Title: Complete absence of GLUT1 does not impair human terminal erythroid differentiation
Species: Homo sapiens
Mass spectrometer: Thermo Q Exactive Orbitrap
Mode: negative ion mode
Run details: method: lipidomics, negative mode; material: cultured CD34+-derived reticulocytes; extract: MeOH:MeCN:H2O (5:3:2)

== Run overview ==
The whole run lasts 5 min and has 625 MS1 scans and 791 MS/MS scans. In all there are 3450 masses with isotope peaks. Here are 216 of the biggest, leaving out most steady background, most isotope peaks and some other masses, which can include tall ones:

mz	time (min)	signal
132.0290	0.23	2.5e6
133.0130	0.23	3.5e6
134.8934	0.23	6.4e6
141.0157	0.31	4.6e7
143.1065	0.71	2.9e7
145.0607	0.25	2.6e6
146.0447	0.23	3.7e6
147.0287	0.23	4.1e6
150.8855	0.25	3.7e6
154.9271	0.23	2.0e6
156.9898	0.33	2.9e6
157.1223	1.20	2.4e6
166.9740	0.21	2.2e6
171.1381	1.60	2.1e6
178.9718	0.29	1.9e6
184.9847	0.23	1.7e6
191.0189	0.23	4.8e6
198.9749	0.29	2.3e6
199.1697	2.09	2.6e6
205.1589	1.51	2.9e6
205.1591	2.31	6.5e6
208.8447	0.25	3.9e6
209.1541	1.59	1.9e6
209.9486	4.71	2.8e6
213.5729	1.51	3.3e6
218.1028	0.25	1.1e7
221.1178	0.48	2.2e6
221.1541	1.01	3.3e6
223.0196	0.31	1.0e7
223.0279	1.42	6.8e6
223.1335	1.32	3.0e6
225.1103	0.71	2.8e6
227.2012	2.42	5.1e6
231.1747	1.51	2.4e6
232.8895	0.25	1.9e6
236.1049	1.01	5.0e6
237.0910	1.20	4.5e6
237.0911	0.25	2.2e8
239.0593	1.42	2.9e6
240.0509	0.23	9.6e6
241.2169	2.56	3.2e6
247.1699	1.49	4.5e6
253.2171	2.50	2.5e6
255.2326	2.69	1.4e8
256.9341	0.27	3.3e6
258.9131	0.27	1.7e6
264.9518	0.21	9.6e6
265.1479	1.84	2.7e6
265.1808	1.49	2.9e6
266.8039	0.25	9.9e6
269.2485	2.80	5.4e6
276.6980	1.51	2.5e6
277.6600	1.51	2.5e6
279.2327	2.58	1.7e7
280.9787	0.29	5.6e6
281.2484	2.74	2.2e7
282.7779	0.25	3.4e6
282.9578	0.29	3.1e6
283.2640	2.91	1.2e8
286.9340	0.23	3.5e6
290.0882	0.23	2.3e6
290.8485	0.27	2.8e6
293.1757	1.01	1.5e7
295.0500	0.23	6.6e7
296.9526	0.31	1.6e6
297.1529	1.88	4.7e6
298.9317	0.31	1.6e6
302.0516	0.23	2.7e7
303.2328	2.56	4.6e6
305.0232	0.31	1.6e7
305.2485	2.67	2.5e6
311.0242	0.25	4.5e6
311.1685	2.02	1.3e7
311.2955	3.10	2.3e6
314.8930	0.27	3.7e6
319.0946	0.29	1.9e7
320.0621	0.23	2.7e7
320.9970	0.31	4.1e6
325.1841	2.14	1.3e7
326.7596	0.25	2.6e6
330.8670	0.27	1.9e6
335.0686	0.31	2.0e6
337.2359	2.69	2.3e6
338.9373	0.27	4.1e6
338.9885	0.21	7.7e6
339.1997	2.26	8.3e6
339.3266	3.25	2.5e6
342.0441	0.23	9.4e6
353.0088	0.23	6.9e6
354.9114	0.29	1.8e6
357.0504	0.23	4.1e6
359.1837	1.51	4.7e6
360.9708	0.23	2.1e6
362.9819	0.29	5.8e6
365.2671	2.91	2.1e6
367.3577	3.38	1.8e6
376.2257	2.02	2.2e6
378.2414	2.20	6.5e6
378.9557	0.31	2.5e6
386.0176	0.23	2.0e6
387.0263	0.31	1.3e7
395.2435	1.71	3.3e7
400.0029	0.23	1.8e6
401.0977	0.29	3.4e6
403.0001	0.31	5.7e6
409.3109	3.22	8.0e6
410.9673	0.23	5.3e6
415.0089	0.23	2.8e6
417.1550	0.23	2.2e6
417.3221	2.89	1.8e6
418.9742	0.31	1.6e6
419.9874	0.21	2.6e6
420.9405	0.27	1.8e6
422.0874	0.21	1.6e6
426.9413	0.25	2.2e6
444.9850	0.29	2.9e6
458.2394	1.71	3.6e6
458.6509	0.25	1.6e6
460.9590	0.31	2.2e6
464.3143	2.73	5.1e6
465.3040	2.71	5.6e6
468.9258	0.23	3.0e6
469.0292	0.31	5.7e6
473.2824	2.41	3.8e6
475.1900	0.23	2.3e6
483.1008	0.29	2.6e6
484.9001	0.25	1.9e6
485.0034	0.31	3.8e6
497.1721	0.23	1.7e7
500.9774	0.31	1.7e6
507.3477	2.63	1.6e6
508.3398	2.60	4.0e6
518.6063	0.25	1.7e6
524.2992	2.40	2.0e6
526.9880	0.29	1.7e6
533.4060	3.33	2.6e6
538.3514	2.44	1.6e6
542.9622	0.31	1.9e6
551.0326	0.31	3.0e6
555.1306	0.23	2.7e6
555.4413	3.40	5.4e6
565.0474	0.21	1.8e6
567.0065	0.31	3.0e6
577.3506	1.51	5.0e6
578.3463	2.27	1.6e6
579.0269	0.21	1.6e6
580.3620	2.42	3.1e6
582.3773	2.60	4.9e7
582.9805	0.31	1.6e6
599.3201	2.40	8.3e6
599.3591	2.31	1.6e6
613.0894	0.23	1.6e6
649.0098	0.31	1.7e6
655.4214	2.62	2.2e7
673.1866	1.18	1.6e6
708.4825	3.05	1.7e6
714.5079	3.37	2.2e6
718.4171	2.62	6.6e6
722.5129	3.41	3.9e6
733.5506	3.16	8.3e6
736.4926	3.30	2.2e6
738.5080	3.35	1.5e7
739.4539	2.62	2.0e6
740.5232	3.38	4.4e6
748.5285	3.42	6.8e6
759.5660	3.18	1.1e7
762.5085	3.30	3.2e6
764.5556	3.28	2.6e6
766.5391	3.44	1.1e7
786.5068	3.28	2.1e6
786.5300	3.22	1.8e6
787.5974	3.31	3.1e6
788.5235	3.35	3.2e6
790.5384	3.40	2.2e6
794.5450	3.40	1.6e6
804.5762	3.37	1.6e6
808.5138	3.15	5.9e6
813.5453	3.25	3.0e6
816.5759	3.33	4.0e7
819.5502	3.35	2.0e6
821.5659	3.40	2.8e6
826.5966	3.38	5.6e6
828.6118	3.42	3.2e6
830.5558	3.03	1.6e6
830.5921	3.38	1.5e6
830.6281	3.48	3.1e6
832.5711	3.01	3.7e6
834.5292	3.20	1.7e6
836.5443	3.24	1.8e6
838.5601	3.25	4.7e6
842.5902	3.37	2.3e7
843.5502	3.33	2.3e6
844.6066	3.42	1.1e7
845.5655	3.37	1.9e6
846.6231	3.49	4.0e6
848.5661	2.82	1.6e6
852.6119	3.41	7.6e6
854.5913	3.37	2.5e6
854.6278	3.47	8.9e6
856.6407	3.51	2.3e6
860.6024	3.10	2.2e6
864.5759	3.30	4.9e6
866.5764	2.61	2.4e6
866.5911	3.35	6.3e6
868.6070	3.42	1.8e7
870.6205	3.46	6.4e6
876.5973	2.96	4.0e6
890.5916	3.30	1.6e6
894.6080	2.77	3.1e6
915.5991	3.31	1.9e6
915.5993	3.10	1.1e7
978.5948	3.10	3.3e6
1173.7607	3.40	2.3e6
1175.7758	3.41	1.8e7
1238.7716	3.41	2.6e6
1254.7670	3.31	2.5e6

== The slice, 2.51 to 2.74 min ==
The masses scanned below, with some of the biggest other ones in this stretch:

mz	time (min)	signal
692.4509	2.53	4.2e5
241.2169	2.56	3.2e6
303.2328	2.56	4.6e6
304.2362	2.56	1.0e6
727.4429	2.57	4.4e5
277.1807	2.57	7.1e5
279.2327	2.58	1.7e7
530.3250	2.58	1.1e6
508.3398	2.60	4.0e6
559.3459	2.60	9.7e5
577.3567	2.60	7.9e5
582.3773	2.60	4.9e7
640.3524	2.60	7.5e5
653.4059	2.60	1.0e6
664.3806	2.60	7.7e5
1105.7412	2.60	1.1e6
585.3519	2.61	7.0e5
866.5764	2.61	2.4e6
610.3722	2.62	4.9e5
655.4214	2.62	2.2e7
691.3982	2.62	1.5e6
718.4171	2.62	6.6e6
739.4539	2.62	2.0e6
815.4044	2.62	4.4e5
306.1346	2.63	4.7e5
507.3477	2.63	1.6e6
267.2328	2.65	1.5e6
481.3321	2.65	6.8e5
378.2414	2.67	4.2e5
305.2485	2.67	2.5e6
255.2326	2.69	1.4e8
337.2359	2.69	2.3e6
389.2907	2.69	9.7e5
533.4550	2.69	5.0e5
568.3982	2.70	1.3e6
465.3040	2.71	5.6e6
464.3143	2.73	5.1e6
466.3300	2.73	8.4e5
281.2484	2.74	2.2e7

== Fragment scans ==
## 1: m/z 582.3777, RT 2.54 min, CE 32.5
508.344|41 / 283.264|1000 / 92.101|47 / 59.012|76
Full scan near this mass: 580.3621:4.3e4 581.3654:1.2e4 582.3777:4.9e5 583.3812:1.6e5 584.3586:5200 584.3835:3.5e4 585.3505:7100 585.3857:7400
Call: Tentatively the lipid LPC 18:0 (C26H54NO7P, [M+CH3COO]-). (p = 0.64).
Peak assignments:
m/z 283.264 C18H35O2-

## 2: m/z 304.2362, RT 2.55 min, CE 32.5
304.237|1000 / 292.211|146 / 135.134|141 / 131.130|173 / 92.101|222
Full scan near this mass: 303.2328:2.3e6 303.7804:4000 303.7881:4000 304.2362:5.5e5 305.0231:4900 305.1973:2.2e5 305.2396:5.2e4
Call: The ion is C20H31O2-. What was isolated is the M+1 isotope of that ion.

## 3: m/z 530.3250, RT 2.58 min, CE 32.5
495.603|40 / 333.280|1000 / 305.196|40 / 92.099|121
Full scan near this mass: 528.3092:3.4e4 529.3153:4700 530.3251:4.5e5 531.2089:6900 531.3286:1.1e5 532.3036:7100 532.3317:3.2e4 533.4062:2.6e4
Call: C25H50NNaO7P-; most likely C25H52NO7P as [M+Na-2H]-. No structure assigned. (p = 0.87). Class: Glycerophospholipids. This ion alone may not settle the call.
Peak assignments:
m/z 333.280 C22H37O2-

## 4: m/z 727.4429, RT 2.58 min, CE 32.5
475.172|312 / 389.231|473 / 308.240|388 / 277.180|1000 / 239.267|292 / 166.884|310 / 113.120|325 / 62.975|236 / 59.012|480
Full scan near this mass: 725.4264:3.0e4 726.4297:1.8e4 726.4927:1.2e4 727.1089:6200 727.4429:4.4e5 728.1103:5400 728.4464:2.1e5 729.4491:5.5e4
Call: Ion formula probably C42H63O10-. Some main peaks are unassigned, so the spectrum may be mixed.

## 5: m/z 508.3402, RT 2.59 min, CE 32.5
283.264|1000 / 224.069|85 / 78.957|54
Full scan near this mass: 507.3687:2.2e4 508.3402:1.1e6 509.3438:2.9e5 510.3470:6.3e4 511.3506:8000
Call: C25H51NO7P-; most likely C25H52NO7P as [M-H]-. No structure assigned.

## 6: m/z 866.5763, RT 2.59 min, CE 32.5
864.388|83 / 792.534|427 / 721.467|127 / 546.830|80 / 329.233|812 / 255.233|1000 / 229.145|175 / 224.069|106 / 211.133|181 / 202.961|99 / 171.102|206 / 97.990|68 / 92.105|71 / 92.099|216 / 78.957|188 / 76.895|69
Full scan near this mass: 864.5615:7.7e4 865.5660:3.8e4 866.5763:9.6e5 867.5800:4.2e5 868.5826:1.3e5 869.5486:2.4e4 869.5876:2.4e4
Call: Tentatively the lipid PC 34:1;O3 (C42H82NO11P, [M+CH3COO]-). (p = 0.70).
Peak assignments:
m/z 171.102 C9H15O3-
m/z 211.133 C12H19O3-
m/z 224.069 C7H15NO5P-
m/z 255.233 C16H31O2-
m/z 792.534 C41H79NO11P-

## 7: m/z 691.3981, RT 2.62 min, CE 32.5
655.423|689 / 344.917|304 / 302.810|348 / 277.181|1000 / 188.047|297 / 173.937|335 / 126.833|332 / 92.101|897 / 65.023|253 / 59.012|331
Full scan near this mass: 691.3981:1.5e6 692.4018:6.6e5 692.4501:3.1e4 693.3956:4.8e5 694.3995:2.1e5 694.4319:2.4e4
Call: Ion formula probably C39H60ClO8-. A better scan would help confirm this. Some main peaks are unassigned, so the spectrum may be mixed.

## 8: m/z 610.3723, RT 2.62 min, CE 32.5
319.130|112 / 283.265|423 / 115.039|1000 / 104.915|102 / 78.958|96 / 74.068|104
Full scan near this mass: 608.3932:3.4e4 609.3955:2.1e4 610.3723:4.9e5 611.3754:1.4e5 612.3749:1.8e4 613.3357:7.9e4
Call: Tentatively the lipid PC 20:0 (C28H56NO8P, [M+HCOO]-). (p = 0.60).
Peak assignments:
m/z 115.039 C5H7O3-
m/z 319.130 C14H24O6P-

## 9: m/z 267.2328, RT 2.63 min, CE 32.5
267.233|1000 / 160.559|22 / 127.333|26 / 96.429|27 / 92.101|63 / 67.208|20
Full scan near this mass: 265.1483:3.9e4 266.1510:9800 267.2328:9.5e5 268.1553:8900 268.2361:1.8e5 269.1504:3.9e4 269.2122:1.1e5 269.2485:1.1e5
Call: Ion formula probably C17H31O2-. A better scan would help confirm this.

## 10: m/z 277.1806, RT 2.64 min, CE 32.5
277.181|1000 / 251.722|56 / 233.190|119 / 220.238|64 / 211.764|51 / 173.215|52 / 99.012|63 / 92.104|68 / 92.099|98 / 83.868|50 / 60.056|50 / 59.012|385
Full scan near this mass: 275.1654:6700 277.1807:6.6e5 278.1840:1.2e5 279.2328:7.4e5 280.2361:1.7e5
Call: Ion formula probably C17H25O3-.

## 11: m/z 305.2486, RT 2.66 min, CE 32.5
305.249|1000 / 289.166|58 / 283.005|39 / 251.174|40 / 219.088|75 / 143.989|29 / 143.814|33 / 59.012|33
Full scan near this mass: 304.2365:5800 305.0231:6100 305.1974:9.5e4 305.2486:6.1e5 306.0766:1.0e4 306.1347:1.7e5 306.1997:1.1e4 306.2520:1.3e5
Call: Ion formula probably C20H33O2-.

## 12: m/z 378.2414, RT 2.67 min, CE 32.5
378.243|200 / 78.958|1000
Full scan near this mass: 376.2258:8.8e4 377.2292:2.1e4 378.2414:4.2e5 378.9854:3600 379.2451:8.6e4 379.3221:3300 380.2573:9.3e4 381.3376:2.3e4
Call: The ion is C18H37NO5P-. A better scan would help confirm this. Some main peaks are unassigned, so the spectrum may be mixed.

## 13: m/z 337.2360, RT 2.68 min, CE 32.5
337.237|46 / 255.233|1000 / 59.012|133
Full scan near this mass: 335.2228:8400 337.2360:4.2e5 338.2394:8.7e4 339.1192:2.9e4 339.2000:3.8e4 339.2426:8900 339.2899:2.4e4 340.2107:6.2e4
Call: Ion formula probably C18H34NaO4-. This ion alone may not settle the call. (p = 0.80).
Peak assignments:
m/z 255.233 C16H31O2-
m/z 337.237 C18H34NaO4- (precursor)

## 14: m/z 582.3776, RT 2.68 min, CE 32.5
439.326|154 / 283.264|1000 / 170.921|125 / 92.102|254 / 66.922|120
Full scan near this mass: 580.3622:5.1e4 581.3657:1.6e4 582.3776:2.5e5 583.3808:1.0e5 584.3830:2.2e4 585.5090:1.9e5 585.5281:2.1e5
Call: The ion is C28H57NO9P-.

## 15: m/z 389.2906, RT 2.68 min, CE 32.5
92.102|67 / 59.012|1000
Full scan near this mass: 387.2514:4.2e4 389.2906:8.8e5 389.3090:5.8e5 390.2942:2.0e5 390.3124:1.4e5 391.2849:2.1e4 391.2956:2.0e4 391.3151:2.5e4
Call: Ion formula probably C21H41O6-.

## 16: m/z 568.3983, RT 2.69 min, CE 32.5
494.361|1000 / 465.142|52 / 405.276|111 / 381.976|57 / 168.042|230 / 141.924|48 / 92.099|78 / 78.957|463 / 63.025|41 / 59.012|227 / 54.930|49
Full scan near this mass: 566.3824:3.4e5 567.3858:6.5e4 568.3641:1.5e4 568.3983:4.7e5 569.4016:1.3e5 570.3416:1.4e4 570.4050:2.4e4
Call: C28H59NO8P-; most likely C26H56NO6P as [M+CH3COO]-. No structure assigned. (p = 0.90). Class: Glycerophospholipids.
Peak assignments:
m/z 168.042 C4H11NO4P-
m/z 405.276 C21H42O5P-
m/z 494.361 C25H53NO6P-

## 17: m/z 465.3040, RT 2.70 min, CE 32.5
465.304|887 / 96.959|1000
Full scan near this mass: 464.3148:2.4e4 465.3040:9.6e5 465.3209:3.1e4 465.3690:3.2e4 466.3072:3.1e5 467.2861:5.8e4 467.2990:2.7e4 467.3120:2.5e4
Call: The ion is C27H45O4S-.

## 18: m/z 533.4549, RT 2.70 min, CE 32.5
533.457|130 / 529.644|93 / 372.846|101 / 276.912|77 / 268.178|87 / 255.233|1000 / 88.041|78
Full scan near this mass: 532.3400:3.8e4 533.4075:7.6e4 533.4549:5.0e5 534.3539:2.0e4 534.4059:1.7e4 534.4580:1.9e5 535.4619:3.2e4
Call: The ion is C32H62NaO4-. This ion alone may not settle the call. (p = 0.96).
Peak assignments:
m/z 255.233 C16H31O2-
m/z 533.457 C32H62NaO4- (precursor)

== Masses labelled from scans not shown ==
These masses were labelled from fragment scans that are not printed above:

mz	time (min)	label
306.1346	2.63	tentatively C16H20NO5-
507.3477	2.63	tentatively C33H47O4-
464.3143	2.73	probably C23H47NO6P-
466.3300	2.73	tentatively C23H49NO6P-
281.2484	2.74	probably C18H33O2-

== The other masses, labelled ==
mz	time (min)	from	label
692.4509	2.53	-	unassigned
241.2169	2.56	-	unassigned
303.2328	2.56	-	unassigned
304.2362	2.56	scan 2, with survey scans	probably an isotope peak of 303.2328
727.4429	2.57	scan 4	tentatively C42H63O10- (the spectrum may be mixed)
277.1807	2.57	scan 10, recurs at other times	tentatively C17H25O3- (perhaps background, or a peak's tail)
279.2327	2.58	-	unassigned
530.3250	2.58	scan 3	probably C25H52NO7P [M+Na-2H]-
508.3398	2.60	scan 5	probably C25H52NO7P [M-H]-
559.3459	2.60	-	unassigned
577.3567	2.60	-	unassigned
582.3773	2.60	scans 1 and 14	tentatively LPC 18:0, C26H54NO7P [M+CH3COO]-
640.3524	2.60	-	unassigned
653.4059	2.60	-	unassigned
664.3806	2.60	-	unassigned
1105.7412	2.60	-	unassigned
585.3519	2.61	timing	probably [M+NO3]- of the molecule that gives 582.3773 (tentatively LPC 18:0)
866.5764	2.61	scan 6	tentatively PC 34:1;O3, C42H82NO11P [M+CH3COO]-
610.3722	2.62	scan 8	tentatively PC 20:0, C28H56NO8P [M+HCOO]-
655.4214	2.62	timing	probably [M-H]- of the molecule that gives 691.3982 (tentatively C39H60O8)
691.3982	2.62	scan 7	tentatively C39H60ClO8- (the spectrum may be mixed), which with 655.4214 and 718.4171 fits [M+Cl]- of C39H60O8
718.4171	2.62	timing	probably [M+NO3]- of the molecule that gives 691.3982 (tentatively C39H60O8)
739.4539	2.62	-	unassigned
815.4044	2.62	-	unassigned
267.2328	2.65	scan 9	tentatively C17H31O2-
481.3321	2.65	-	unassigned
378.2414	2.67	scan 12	probably C18H37NO5P- (the spectrum may be mixed)
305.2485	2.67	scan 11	tentatively C20H33O2-
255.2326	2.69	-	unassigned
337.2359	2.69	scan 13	tentatively C18H34NaO4-
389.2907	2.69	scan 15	tentatively C21H41O6-
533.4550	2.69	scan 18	probably C32H62NaO4-
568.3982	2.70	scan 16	probably C26H56NO6P [M+CH3COO]-
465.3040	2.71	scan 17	probably C27H45O4S-

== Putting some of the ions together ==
- At 2.60 min, 2 masses probably come from one molecule, tentatively LPC 18:0 (C26H54NO7P): 582.3773 [M+CH3COO]- and 585.3519 [M+NO3]-.
- At 2.62 min, 3 masses probably come from one molecule, C39H60O8: 691.3982 [M+Cl]-, 655.4214 [M-H]- and 718.4171 [M+NO3]-.